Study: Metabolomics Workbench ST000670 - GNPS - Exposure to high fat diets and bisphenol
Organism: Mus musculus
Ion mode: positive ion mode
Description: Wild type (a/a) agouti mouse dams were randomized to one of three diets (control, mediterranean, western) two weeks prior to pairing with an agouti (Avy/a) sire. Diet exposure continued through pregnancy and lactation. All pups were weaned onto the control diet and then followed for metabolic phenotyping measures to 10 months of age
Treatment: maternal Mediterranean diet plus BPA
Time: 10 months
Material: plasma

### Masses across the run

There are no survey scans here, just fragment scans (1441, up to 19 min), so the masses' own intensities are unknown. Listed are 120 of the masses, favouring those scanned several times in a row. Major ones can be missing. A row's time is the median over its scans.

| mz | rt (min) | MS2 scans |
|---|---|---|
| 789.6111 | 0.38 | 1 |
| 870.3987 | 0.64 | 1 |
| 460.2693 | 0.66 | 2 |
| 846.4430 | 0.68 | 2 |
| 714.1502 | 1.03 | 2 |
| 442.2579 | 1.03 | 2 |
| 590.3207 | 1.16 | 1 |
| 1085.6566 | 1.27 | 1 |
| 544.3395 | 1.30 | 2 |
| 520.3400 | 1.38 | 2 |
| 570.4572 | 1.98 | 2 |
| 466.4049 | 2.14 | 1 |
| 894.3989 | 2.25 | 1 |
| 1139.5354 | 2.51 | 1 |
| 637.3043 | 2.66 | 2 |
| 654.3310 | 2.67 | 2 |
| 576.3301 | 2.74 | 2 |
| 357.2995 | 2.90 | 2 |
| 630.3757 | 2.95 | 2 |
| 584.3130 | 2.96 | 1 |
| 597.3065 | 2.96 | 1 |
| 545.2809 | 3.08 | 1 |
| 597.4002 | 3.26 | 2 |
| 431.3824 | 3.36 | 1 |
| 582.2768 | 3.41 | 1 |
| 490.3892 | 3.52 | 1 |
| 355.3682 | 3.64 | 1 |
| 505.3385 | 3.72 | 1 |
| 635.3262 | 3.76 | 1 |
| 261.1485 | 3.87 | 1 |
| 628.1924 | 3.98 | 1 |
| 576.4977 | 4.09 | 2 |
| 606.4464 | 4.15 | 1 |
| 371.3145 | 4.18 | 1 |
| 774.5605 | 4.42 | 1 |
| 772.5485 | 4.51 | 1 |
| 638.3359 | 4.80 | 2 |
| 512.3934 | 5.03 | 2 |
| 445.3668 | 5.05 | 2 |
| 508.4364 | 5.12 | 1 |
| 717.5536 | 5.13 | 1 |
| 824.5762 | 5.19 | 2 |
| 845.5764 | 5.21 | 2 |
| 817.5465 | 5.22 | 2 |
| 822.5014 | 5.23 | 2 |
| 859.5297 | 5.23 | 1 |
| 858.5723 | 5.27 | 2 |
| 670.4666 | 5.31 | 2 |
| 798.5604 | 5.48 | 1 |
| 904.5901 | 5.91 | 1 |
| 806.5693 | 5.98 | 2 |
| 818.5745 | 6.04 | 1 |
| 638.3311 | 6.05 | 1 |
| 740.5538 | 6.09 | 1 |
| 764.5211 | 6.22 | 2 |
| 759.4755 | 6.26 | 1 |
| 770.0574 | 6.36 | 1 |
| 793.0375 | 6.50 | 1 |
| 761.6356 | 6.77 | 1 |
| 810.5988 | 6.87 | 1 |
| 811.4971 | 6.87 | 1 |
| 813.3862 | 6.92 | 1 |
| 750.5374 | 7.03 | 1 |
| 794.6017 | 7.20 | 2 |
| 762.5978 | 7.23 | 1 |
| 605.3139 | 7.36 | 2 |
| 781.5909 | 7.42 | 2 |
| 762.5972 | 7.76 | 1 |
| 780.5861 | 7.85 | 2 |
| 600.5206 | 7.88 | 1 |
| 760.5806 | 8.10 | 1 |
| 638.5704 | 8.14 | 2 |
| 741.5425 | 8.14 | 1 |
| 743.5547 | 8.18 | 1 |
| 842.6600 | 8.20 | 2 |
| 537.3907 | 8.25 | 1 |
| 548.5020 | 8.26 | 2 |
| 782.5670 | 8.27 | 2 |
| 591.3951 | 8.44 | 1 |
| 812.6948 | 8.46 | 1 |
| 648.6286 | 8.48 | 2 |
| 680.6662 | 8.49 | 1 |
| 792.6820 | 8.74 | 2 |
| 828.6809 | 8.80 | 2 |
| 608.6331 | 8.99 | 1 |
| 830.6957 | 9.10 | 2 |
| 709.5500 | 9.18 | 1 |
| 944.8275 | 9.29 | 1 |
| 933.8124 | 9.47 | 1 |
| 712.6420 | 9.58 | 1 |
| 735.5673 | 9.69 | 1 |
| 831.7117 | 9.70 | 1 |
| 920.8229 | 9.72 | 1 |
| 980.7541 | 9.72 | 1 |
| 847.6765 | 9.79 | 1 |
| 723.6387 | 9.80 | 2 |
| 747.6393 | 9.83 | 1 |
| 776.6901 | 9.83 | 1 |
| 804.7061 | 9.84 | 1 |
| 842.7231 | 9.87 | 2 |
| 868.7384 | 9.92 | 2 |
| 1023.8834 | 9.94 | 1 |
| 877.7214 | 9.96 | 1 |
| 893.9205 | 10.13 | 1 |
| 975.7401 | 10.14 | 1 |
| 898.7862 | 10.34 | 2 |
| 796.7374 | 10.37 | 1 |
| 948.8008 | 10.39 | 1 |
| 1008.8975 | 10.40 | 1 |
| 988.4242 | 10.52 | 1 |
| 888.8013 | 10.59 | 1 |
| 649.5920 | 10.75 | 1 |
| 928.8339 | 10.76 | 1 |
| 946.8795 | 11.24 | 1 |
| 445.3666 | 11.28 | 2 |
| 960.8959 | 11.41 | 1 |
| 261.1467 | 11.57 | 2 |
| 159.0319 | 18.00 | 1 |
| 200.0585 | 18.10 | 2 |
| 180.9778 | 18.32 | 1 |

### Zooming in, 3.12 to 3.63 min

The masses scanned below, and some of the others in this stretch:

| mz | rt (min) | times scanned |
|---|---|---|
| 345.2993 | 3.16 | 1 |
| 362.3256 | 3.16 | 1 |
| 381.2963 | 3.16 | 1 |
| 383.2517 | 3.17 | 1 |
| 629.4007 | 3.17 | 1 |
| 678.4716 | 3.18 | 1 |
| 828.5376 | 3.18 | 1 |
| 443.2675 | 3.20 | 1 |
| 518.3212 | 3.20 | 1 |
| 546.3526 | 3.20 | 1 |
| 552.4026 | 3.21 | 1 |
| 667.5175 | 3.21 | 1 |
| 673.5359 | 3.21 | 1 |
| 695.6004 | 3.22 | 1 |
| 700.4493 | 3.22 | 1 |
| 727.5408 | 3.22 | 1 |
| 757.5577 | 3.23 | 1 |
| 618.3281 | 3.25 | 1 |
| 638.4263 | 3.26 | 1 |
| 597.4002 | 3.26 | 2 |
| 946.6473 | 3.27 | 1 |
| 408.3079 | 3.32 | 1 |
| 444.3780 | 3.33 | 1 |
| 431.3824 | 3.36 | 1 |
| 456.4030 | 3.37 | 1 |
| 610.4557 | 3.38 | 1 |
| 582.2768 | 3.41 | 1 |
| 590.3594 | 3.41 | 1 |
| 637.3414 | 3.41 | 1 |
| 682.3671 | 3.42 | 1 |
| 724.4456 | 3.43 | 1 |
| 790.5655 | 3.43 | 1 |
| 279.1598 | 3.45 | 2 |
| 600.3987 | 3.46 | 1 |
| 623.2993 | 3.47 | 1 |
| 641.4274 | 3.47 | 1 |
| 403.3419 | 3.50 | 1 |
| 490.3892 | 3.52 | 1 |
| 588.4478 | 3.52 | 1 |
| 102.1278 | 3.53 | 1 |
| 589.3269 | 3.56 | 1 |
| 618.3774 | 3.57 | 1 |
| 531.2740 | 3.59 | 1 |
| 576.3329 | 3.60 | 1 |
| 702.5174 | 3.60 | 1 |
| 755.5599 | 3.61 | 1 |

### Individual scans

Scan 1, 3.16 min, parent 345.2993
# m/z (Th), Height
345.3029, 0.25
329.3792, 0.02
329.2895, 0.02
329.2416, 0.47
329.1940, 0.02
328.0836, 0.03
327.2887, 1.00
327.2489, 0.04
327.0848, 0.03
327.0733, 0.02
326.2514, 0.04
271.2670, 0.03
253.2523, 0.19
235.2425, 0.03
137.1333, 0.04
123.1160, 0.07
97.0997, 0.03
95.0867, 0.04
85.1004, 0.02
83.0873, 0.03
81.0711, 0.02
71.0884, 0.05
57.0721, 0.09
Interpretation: A weak lead: MG 17:0, C20H40O4, [M+H]+. (p = 0.62).
Annotated peaks:
- 123.1160: C9H15+
- 137.1333: C10H17+
- 253.2523: C17H33O+
- 327.2887: C20H39O3+
- 345.3029: C20H41O4+ precursor

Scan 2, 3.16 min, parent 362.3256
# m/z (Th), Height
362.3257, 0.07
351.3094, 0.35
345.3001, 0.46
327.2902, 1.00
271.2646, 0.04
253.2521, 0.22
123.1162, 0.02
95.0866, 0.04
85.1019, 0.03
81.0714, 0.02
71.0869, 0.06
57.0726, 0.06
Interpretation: Comes out with scan 1, and the two masses fit one molecule, C20H40O4, as [M+H]+ there and [M+NH4]+ here. Likely the lipid MG 17:0 (C20H40O4, [M+NH4]+). (p = 0.82).
Annotated peaks:
- 253.2521: C17H33O+
- 327.2902: C20H39O3+
- 345.3001: C20H41O4+
- 362.3257: C20H44NO4+ precursor

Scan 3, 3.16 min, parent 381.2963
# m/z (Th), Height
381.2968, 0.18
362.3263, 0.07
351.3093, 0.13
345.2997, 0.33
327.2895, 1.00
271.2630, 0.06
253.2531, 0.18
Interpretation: A weak lead: MG 18:0, C21H42O4, [M+Na]+. (p = 0.54).
Annotated peaks:
- 253.2531: C17H33O+
- 271.2630: C17H35O2+
- 327.2895: C20H39O3+
- 345.2997: C20H41O4+
- 381.2968: C21H42NaO4+ precursor

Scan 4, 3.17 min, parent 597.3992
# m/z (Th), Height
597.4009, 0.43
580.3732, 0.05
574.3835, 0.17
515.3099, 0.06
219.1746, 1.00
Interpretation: Tentative composition C34H53N4O5+. (p = 0.59).
Annotated peaks:
- 219.1746: C15H23O+
- 580.3732: C34H50N3O5+
- 597.4009: C34H53N4O5+ precursor
Chance of each structure for C34H49N3O5 [M+NH4]+:
- Cn1c(=O)n(Cc2cc(C(C)(C)C)c(O)c(C(C)(C)C)c2)c(=O)n(Cc2cc(C(C)(C)C)c(O)c(C(C)(C)C)c2)c1=O 50%
- other 50%

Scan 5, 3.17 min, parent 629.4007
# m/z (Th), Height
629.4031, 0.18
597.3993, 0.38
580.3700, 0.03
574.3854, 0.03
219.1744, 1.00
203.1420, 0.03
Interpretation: C35H58NaO8+; most likely C35H58O8 as [M+Na]+. No structure assigned. This ion alone may not settle the call. (p = 0.73).
Annotated peaks:
- 219.1744: C15H23O+
- 629.4031: C35H58NaO8+ precursor

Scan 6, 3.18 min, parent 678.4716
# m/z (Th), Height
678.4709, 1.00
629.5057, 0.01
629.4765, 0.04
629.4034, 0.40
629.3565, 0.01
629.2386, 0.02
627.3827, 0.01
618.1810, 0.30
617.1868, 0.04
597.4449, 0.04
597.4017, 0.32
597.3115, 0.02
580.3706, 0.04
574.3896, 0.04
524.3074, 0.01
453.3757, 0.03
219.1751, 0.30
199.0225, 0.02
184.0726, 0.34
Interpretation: Tentative composition C35H69NO9P+. (p = 0.79). Class: Glycerophospholipids.
Annotated peaks:
- 184.0726: C5H15NO4P+
- 199.0225: C8H7O6+
- 219.1751: C15H23O+
- 574.3896: C30H57NO7P+
- 678.4709: C35H69NO9P+ precursor

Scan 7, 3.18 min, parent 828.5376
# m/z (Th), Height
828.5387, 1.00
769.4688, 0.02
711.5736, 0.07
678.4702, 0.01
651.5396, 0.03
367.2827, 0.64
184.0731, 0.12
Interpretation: Tentative composition C44H79NO11P+. (p = 0.61).
Annotated peaks:
- 184.0731: C5H15NO4P+
- 367.2827: C22H39O4+
- 711.5736: C42H79O8+
- 828.5387: C44H79NO11P+ precursor
Chance of each structure for C44H78NO11P [M+H]+:
- CCCCCC=CCC1C(=CC2OC2CCCC(=O)OC(COC(=O)CCCCCCCCCCCCCCC)COP(=O)([O-])OCC[N+](C)(C)C)C(=O)CC1O 22%
- CCC=CCC(O)C=CC1C2CC(OO2)C1CC=CCCCC(=O)OC(COC(=O)CCCCCCCCCCCCCCC)COP(=O)([O-])OCC[N+](C)(C)C 11%
- other 67%

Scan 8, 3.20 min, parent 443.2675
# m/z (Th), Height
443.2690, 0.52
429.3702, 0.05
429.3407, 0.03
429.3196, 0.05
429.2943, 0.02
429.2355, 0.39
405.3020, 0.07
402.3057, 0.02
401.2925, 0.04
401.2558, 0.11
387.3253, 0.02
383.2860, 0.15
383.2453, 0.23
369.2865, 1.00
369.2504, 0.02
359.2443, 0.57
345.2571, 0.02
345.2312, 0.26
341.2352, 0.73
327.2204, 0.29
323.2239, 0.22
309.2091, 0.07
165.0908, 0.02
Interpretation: Losses from the precursor: C2H2O to 401.2558, C2H4O2 to 383.2453.

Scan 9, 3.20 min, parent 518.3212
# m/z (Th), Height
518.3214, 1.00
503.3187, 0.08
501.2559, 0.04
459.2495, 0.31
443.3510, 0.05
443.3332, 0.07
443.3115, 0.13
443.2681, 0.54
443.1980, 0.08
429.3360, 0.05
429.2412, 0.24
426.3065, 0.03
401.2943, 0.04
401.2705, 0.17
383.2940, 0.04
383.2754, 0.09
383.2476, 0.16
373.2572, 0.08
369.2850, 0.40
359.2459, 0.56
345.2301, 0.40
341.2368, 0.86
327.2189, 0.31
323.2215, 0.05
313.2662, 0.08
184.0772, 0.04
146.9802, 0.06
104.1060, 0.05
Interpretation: The ion is C24H50NNaO7P+. This scan alone may not settle the call.

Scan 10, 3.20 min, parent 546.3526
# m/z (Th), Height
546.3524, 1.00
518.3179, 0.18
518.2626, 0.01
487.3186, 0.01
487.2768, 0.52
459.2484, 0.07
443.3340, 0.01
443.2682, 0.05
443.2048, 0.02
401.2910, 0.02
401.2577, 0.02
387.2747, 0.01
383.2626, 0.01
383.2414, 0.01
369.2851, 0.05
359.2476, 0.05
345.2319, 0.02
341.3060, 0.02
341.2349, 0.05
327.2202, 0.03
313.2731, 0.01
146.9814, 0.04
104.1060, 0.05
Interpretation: C26H54NNaO7P+; most likely C26H54NO7P as [M+Na]+. No structure assigned. (p = 0.95).
Annotated peaks:
- 104.1060: C5H14NO+
- 146.9814: C2H5NaO4P+
- 341.3060: C21H41O3+
- 459.2484: C21H41NaO7P+
- 487.2768: C23H45NaO7P+
- 546.3524: C26H54NNaO7P+ precursor

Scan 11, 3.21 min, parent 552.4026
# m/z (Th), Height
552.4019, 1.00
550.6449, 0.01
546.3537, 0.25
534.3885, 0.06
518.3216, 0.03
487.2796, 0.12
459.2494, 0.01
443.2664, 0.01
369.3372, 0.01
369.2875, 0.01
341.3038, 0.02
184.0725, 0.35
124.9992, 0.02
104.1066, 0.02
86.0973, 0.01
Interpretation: lysophosphatidylcholine; LPC 20:0; C28H58NO7P; [M+H]+.
Annotated peaks:
- 104.1066: C5H14NO+
- 124.9992: C2H6O4P+
- 184.0725: C5H15NO4P+
- 341.3038: C21H41O3+
- 552.4019: C28H59NO7P+ precursor

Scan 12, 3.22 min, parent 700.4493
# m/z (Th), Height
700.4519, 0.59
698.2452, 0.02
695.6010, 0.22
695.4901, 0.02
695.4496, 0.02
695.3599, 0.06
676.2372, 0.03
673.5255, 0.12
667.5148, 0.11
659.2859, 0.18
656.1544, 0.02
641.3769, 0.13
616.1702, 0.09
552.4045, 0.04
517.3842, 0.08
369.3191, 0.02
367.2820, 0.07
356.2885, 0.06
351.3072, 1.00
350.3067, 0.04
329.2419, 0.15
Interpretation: Tentative composition C35H68NNaO9P+. This scan alone may not settle the call. (p = 0.52).
Annotated peaks:
- 351.3072: C26H39+
- 367.2820: C20H40NaO4+
- 641.3769: C32H59NaO9P+
- 700.4519: C35H68NNaO9P+ precursor

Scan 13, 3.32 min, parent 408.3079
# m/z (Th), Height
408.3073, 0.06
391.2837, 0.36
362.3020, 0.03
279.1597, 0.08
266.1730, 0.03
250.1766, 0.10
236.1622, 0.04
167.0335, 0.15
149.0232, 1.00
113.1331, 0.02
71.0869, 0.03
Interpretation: C24H42NO4+; most likely C24H38O4 as [M+NH4]+. No structure assigned. (p = 0.87).
Annotated peaks:
- 149.0232: C8H5O3+
- 167.0335: C8H7O4+
- 279.1597: C16H23O4+
- 391.2837: C24H39O4+
- 408.3073: C24H42NO4+ precursor

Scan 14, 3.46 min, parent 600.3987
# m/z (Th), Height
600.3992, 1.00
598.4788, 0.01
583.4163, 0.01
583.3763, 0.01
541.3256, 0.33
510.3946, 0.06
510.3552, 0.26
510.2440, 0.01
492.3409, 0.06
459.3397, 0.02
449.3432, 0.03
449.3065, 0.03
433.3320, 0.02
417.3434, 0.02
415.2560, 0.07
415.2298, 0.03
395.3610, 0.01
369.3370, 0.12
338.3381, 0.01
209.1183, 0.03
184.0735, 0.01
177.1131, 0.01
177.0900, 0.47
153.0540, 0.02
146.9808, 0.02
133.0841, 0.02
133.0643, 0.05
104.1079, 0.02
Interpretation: Likely the lipid LPC 22:1 (C30H60NO7P, [M+Na]+). (p = 0.80).
Annotated peaks:
- 104.1079: C5H14NO+
- 133.0643: C9H9O+
- 153.0540: C8H9O3+
- 177.0900: C11H13O2+
- 209.1183: C12H17O3+
- 369.3370: C23H45O3+
- 492.3409: C23H52NNaO6P+
- 510.3946: C26H57NO6P+
- 541.3256: C27H51NaO7P+
- 600.3992: C30H60NNaO7P+ precursor

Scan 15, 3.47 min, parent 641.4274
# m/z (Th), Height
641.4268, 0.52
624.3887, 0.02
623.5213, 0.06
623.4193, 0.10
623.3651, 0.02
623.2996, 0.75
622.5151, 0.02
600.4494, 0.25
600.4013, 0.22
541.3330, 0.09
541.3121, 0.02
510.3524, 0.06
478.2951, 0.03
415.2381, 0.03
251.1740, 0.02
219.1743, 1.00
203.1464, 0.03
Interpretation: The ion is C32H63N2NaO7P+. This ion alone may not settle the call. (p = 0.92).
Annotated peaks:
- 219.1743: C15H23O+
- 623.4193: C32H61N2NaO6P+
- 641.4268: C32H63N2NaO7P+ precursor

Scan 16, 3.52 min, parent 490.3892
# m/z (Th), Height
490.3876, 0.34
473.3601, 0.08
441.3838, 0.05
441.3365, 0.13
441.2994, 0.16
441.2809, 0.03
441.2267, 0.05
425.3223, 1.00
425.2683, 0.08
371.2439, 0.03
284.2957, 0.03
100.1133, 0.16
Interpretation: Tentative composition C30H52NO4+. This scan alone may not settle the call. Some main peaks are unassigned, so the spectrum may be mixed.

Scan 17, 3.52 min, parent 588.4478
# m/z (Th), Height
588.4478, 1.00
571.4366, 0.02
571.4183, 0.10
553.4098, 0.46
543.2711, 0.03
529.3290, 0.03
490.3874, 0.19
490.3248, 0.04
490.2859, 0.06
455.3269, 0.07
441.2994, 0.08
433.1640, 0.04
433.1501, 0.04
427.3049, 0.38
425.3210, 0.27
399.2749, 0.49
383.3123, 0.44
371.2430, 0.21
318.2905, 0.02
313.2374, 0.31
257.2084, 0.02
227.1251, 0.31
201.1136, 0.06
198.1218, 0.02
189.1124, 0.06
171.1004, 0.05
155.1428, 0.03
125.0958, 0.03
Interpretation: The ion is C32H62NO8+. (p = 0.99). Class: Glycerolipids.
Annotated peaks:
- 125.0958: C8H13O+
- 155.1428: C10H19O+
- 189.1124: C9H17O4+
- 201.1136: C13H15NO+•
- 313.2374: C18H33O4+
- 371.2430: C20H35O6+
- 399.2749: C22H39O6+
- 427.3049: C24H43O6+
- 455.3269: C25H45NO6+•
- 490.3874: C30H52NO4+
- 553.4098: C32H57O7+
- 571.4183: C32H59O8+
- 588.4478: C32H62NO8+ precursor

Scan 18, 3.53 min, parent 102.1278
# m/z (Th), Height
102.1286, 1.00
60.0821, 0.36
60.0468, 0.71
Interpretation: Tentative composition C6H16N+.

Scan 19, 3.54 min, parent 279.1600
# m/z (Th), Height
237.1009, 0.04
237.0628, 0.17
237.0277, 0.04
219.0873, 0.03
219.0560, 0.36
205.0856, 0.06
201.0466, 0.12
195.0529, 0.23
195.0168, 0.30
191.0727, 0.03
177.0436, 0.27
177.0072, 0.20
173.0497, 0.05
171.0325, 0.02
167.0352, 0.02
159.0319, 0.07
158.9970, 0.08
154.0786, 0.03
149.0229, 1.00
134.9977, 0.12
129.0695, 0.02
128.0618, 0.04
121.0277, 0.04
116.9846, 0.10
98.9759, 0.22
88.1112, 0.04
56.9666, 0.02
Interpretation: The ion is C16H23O4+. Possibly formed in the source. Some main peaks are unassigned, so the spectrum may be mixed.

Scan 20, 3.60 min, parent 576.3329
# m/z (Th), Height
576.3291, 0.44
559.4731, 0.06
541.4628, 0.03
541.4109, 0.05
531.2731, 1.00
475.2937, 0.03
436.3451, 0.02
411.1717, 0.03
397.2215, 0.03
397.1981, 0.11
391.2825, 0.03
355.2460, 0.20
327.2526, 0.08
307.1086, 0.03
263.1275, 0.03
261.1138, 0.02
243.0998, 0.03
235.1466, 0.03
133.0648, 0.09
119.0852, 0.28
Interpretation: Losses from the precursor: C2H7N to 531.2731. Small ions: 119.0852 C9H11+.

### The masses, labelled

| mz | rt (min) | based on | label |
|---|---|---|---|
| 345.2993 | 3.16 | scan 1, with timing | probably [M+H]+ of the molecule that gives 362.3256 (likely MG 17:0) |
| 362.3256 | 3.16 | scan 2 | likely MG 17:0, C20H40O4 [M+NH4]+ |
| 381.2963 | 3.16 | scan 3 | tentatively MG 18:0, C21H42O4 [M+Na]+ |
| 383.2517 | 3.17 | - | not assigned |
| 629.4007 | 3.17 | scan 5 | probably C35H58O8 [M+Na]+ |
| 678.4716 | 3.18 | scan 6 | tentatively C35H69NO9P+ |
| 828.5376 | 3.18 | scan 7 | tentatively C44H79NO11P+ |
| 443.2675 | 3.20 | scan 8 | not assigned |
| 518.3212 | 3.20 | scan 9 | probably C24H50NNaO7P+ |
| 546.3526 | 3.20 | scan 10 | probably C26H54NO7P [M+Na]+ |
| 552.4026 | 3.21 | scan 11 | LPC 20:0, C28H58NO7P [M+H]+ |
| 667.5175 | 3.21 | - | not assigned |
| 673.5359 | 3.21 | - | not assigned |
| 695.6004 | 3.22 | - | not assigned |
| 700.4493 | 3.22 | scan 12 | tentatively C35H68NNaO9P+ |
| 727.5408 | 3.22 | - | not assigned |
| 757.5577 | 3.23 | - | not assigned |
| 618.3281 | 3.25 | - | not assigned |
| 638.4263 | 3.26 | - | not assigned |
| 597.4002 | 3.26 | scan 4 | tentatively C34H53N4O5+ |
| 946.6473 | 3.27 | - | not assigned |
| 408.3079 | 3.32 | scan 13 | probably C24H38O4 [M+NH4]+ |
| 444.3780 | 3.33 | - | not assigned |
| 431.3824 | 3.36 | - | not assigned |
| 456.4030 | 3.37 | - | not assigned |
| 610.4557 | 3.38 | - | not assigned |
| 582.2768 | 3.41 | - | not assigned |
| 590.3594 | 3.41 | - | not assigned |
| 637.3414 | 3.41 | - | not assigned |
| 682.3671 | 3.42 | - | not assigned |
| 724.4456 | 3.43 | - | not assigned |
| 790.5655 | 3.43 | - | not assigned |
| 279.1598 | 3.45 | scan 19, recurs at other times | probably C16H23O4+ (the spectrum may be mixed) (perhaps background, or a peak's tail) |
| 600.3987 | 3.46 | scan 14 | likely LPC 22:1, C30H60NO7P [M+Na]+ |
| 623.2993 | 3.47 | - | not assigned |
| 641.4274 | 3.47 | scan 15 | probably C32H63N2NaO7P+ |
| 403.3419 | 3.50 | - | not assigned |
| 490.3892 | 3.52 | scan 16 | tentatively C30H52NO4+ (the spectrum may be mixed) |
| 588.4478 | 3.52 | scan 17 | C32H62NO8+ |
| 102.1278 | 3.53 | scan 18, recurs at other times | tentatively C6H16N+ (perhaps background, or a peak's tail) |
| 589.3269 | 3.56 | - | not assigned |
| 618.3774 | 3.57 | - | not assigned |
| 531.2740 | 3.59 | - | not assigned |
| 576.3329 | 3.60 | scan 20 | not assigned |
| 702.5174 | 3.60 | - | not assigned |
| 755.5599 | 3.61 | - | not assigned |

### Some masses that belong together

- At 3.16 min, 2 masses probably come from one molecule, likely MG 17:0 (C20H40O4): 362.3256 [M+NH4]+ and 345.2993 [M+H]+.